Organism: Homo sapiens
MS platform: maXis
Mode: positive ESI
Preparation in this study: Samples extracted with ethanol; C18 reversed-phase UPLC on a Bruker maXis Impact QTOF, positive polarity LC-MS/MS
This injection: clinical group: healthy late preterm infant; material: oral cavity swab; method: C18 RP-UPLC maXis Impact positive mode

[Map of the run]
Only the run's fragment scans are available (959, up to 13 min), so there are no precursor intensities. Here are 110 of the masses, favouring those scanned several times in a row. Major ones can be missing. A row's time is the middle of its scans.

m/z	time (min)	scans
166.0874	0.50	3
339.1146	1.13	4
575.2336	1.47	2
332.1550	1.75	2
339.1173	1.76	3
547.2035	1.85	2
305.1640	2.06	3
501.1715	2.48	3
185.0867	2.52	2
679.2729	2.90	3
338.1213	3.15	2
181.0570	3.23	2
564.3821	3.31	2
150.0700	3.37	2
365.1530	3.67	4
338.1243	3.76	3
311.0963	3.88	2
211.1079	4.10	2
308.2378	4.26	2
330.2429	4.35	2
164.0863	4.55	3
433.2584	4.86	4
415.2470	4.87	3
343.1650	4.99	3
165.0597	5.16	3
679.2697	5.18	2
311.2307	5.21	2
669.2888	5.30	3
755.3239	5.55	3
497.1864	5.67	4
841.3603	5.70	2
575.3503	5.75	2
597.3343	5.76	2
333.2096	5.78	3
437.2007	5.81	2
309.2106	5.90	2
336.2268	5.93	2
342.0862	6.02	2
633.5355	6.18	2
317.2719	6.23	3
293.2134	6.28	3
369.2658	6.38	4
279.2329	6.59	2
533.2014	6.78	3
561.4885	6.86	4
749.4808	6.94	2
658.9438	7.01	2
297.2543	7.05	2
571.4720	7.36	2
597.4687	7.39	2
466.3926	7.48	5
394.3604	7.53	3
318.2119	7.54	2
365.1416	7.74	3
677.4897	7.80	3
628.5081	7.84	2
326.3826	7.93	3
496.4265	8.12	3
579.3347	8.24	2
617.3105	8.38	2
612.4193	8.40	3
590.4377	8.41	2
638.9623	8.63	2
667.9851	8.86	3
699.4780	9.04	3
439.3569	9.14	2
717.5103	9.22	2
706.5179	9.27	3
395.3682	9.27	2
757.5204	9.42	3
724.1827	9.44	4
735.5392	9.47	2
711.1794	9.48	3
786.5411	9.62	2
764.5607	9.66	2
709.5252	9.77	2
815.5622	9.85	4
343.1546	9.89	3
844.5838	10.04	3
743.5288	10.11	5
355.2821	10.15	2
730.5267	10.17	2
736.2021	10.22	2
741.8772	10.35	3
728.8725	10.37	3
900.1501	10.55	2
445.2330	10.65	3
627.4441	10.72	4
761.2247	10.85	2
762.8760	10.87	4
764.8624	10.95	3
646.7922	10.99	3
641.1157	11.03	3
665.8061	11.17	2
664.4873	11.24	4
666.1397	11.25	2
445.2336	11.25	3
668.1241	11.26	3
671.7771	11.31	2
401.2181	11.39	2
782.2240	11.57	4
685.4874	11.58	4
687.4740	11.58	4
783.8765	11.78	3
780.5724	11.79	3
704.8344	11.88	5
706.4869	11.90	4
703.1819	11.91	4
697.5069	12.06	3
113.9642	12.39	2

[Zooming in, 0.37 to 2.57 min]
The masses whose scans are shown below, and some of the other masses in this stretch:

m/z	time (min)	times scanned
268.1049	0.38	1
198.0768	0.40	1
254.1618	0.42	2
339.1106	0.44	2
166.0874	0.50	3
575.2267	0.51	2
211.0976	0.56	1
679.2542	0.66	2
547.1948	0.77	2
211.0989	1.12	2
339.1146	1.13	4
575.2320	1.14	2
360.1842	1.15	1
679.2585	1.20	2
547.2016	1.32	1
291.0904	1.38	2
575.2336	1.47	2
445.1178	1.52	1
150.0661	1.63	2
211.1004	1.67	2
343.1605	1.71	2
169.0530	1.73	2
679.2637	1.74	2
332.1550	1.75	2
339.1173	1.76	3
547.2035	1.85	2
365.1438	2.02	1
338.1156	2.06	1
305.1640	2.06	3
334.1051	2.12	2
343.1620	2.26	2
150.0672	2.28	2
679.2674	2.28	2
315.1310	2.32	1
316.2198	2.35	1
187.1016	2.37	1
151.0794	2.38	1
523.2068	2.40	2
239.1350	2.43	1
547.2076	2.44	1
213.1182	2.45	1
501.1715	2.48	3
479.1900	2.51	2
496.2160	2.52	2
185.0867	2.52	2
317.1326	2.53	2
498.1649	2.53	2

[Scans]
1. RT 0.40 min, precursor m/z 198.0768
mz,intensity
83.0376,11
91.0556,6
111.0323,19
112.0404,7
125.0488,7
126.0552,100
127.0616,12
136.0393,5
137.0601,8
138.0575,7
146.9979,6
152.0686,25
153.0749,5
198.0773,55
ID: Best ion formula, uncertain: C9H12NO4+. (p = 0.62).
Peak assignments:
  m/z 198.0773 precursor
  m/z 137.0601 C8H9O2+ loss of CH3NO2
  m/z 136.0393 C7H6NO2+ loss of C2H6O2
  m/z 126.0552 C6H8NO2+ loss of C3H4O2
  m/z 112.0404 C5H6NO2+ loss of C4H6O2
  m/z 91.0556 C7H7+ loss of C2H5NO4

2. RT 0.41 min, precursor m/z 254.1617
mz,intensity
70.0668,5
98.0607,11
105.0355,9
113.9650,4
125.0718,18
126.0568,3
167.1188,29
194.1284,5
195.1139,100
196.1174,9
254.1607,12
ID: Tentatively Verpacamide A, NC(N)=NCCCC1NC(=O)C2CCCN2C1=O or a related isomer (C11H19N5O2, [M+H]+). (p = 0.58). Class: Carboxylic acids and derivatives.
Peak assignments:
  m/z 254.1607 precursor
  m/z 195.1139 C10H15N2O2+ loss of CH5N3
  m/z 194.1284 C10H16N3O+ loss of CH4N2O
  m/z 167.1188 C9H15N2O+ loss of C2H5N3O
  m/z 125.0718 C6H9N2O+ loss of C5H11N3O
  m/z 105.0355 C7H5O+ loss of C4H15N5O
  m/z 98.0607 C5H8NO+ loss of C6H12N4O
  m/z 70.0668 C4H8N+ loss of C7H12N4O2

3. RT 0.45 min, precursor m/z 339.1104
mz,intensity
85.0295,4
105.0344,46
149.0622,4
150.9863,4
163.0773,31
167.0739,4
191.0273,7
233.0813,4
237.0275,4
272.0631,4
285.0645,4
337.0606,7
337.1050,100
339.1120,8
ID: [M+Na]+ of C18H18O5; best candidate, uncertain: Diethylene glycol dibenzoate, O=C(OCCOCCOC(=O)c1ccccc1)c1ccccc1. The selected precursor is its M+2 isotope peak. (p = 0.64)

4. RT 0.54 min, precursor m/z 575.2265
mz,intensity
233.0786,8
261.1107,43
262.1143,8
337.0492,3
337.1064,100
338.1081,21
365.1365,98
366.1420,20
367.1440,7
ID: Likely formula C31H36O9 ([M+Na]+, ion C31H36NaO9+). (p = 0.80)

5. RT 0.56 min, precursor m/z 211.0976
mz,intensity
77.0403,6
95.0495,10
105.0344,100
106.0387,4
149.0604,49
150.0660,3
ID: [M+H]+ of C11H14O4, probably 2-(2-Hydroxyethoxy)ethyl benzoate, O=C(OCCOCCO)c1ccccc1. (p = 0.75). Class: Benzene and substituted derivatives.
Possible structures for C11H14O4 [M+H]+ (probability):
  0.75 2-(2-Hydroxyethoxy)ethyl benzoate, O=C(OCCOCCO)c1ccccc1
  0.25 something else
Peak assignments:
  m/z 149.0604 C9H9O2+ (*CCOC(=O)c1ccccc1)
  m/z 105.0344 C7H5O+ benzoyl
  m/z 95.0495 C6H7O+ loss of C5H8O3
  m/z 77.0403 C6H5+ phenyl

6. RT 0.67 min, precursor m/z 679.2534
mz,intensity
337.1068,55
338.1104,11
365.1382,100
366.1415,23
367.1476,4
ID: Tentative formulas, best first: C40H39O10+ 0.15. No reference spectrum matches.

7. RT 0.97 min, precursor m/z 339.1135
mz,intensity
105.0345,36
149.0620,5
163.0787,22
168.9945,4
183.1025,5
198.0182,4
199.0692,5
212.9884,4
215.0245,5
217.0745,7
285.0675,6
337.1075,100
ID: [M+Na]+ of C18H18O5; best candidate, uncertain: Diethylene glycol dibenzoate, O=C(OCCOCCOC(=O)c1ccccc1)c1ccccc1. The selected precursor is its M+2 isotope peak. (p = 0.60)

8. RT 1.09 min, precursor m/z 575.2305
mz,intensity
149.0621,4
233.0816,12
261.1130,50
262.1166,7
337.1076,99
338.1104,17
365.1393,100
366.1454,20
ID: Best ion formula, uncertain: C31H36NaO9+. This scan alone may not settle the call. (p = 0.70)

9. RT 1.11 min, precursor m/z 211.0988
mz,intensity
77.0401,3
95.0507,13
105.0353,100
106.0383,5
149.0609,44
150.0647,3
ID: [M+H]+ of C11H14O4, probably 2-(2-Hydroxyethoxy)ethyl benzoate, O=C(OCCOCCO)c1ccccc1. (p = 0.75). Class: Benzene and substituted derivatives.
Possible structures for C11H14O4 [M+H]+ (probability):
  0.75 2-(2-Hydroxyethoxy)ethyl benzoate, O=C(OCCOCCO)c1ccccc1
  0.25 something else
Peak assignments:
  m/z 149.0609 C9H9O2+ (*CCOC(=O)c1ccccc1)
  m/z 105.0353 C7H5O+ benzoyl
  m/z 95.0507 C6H7O+ loss of C5H8O3

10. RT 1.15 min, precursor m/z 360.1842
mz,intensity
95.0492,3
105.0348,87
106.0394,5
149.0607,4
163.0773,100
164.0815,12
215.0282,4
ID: [M+NH4]+ of C20H22O5; best candidate, uncertain: Di(propylene glycol) dibenzoate, CC(COCC(C)OC(=O)c1ccccc1)OC(=O)c1ccccc1. (p = 0.63). Class: Benzene and substituted derivatives.
Possible structures for C20H22O5 [M+NH4]+ (probability):
  0.63 Di(propylene glycol) dibenzoate, CC(COCC(C)OC(=O)c1ccccc1)OC(=O)c1ccccc1
  0.14 2-(2-benzoyloxypropoxy)propyl benzoate, CC(COC(=O)c1ccccc1)OCC(C)OC(=O)c1ccccc1
  0.06 2-(1-benzoyloxypropan-2-yloxy)propyl benzoate, CC(COC(=O)c1ccccc1)OC(C)COC(=O)c1ccccc1
  0.04 3-(3-benzoyloxypropoxy)propyl benzoate, O=C(OCCCOCCCOC(=O)c1ccccc1)c1ccccc1
  0.13 something else
Peak assignments:
  m/z 163.0773 C10H11O2+ loss of C10H15NO3
  m/z 105.0348 C7H5O+

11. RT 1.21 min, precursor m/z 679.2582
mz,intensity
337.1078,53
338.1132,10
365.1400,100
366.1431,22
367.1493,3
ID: Tentative formulas, best first: C33H43O15+ 0.37; C31H44NaO15+ 0.08. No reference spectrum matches.

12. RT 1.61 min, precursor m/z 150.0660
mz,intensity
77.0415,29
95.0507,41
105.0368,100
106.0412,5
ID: Likely formula C7H7N3O ([M+H]+, ion C7H8N3O+). Some main peaks are unassigned, so the spectrum may be mixed.

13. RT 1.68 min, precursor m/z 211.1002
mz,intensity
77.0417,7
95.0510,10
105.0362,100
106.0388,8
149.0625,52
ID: Low-mass fragments fit 95.0510 C6H7O+. Tentative formulas, best first: C8H19O4S+ 0.35. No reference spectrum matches.

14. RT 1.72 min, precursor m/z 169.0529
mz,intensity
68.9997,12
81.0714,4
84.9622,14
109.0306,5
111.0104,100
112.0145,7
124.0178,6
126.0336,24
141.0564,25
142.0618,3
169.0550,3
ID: Tentative formulas, best first: C6H6FN4O+ 0.17. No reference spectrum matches.

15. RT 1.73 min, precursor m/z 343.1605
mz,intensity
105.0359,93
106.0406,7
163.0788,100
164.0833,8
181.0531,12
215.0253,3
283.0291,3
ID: Tentative formulas, best first: C18H23N4OS+ 0.16. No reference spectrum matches.

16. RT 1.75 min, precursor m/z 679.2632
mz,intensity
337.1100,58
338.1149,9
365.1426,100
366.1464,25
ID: Tentative formulas, best first: C33H43O15+ 0.28. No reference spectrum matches.

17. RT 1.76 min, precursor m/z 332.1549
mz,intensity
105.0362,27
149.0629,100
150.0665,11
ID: Formula: undetermined. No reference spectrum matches.

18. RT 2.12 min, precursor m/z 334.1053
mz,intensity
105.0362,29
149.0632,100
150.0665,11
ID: Tentative formulas, best first: C16H20N3OS2+ 0.63. The first would be C16H19N3OS2 as [M+H]+. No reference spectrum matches.

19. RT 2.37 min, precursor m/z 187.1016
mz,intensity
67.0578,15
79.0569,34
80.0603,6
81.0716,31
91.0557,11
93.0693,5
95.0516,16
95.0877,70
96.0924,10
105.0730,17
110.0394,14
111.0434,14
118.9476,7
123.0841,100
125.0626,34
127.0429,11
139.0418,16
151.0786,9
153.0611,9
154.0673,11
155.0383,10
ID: Losses from the precursor: CH2O2 + H2O to 123.0841. Low-mass fragments fit 81.0716 C6H9+. Formula: undetermined. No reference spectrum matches.

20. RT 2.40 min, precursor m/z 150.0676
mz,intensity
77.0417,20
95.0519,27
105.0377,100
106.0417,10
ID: Best ion formula, uncertain: C7H8N3O+. This scan alone may not settle the call. Some main peaks are unassigned, so the spectrum may be mixed.

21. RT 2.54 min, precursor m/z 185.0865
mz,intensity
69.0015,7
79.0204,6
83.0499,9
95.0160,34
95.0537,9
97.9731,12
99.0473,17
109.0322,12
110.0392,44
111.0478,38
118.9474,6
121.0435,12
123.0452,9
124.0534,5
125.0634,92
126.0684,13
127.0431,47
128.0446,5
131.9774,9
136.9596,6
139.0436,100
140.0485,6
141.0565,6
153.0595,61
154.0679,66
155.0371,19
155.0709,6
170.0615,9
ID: Losses from the precursor: CH4O to 153.0595, C2H6O to 139.0436. Formula: undetermined. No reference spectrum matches.

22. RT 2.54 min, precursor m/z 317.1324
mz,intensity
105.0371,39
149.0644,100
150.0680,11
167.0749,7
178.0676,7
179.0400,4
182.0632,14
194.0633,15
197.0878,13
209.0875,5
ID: Tentative formulas, best first: C17H21N2O2S+ 0.39. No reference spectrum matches.

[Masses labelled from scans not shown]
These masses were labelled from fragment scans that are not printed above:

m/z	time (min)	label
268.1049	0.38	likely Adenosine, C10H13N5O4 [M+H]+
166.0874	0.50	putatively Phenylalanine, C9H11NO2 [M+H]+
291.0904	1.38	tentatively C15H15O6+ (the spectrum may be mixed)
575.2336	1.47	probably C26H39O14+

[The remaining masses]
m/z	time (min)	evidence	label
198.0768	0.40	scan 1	tentatively C9H12NO4+
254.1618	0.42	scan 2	tentatively Verpacamide A or an isomer, C11H19N5O2 [M+H]+
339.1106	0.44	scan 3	perhaps an isotope peak of C18H18NaO5+
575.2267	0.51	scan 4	probably C31H36O9 [M+Na]+
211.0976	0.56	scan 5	likely 2-(2-Hydroxyethoxy)ethyl benzoate, C11H14O4 [M+H]+, usually a lab contaminant
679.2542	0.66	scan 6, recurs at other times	not assigned (perhaps background, or a peak's tail)
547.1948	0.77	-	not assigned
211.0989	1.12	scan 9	likely 2-(2-Hydroxyethoxy)ethyl benzoate, C11H14O4 [M+H]+, usually a lab contaminant
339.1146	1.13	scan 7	perhaps an isotope peak of C18H18NaO5+
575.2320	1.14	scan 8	tentatively C31H36NaO9+
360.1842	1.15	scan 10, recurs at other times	tentatively Di(propylene glycol) dibenzoate, C20H22O5 [M+NH4]+, usually a lab contaminant (perhaps background, or a peak's tail)
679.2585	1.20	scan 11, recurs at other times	not assigned (perhaps background, or a peak's tail)
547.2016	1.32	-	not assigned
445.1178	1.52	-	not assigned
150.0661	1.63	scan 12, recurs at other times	probably C7H7N3O [M+H]+ (the spectrum may be mixed) (perhaps background, or a peak's tail)
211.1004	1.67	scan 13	not assigned
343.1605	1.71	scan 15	not assigned
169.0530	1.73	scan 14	not assigned
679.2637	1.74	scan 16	not assigned
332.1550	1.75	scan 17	not assigned
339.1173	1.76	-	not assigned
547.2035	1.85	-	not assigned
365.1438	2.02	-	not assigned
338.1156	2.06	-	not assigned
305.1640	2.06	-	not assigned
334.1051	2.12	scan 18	not assigned
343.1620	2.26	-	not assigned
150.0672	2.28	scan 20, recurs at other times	tentatively C7H8N3O+ (the spectrum may be mixed) (perhaps background, or a peak's tail)
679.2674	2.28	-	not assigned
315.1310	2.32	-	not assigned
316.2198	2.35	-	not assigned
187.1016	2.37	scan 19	not assigned
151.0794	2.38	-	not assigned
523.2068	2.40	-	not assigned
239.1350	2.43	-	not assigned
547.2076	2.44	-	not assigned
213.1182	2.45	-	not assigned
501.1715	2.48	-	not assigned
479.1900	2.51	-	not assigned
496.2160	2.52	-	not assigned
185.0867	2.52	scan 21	not assigned
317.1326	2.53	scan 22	not assigned
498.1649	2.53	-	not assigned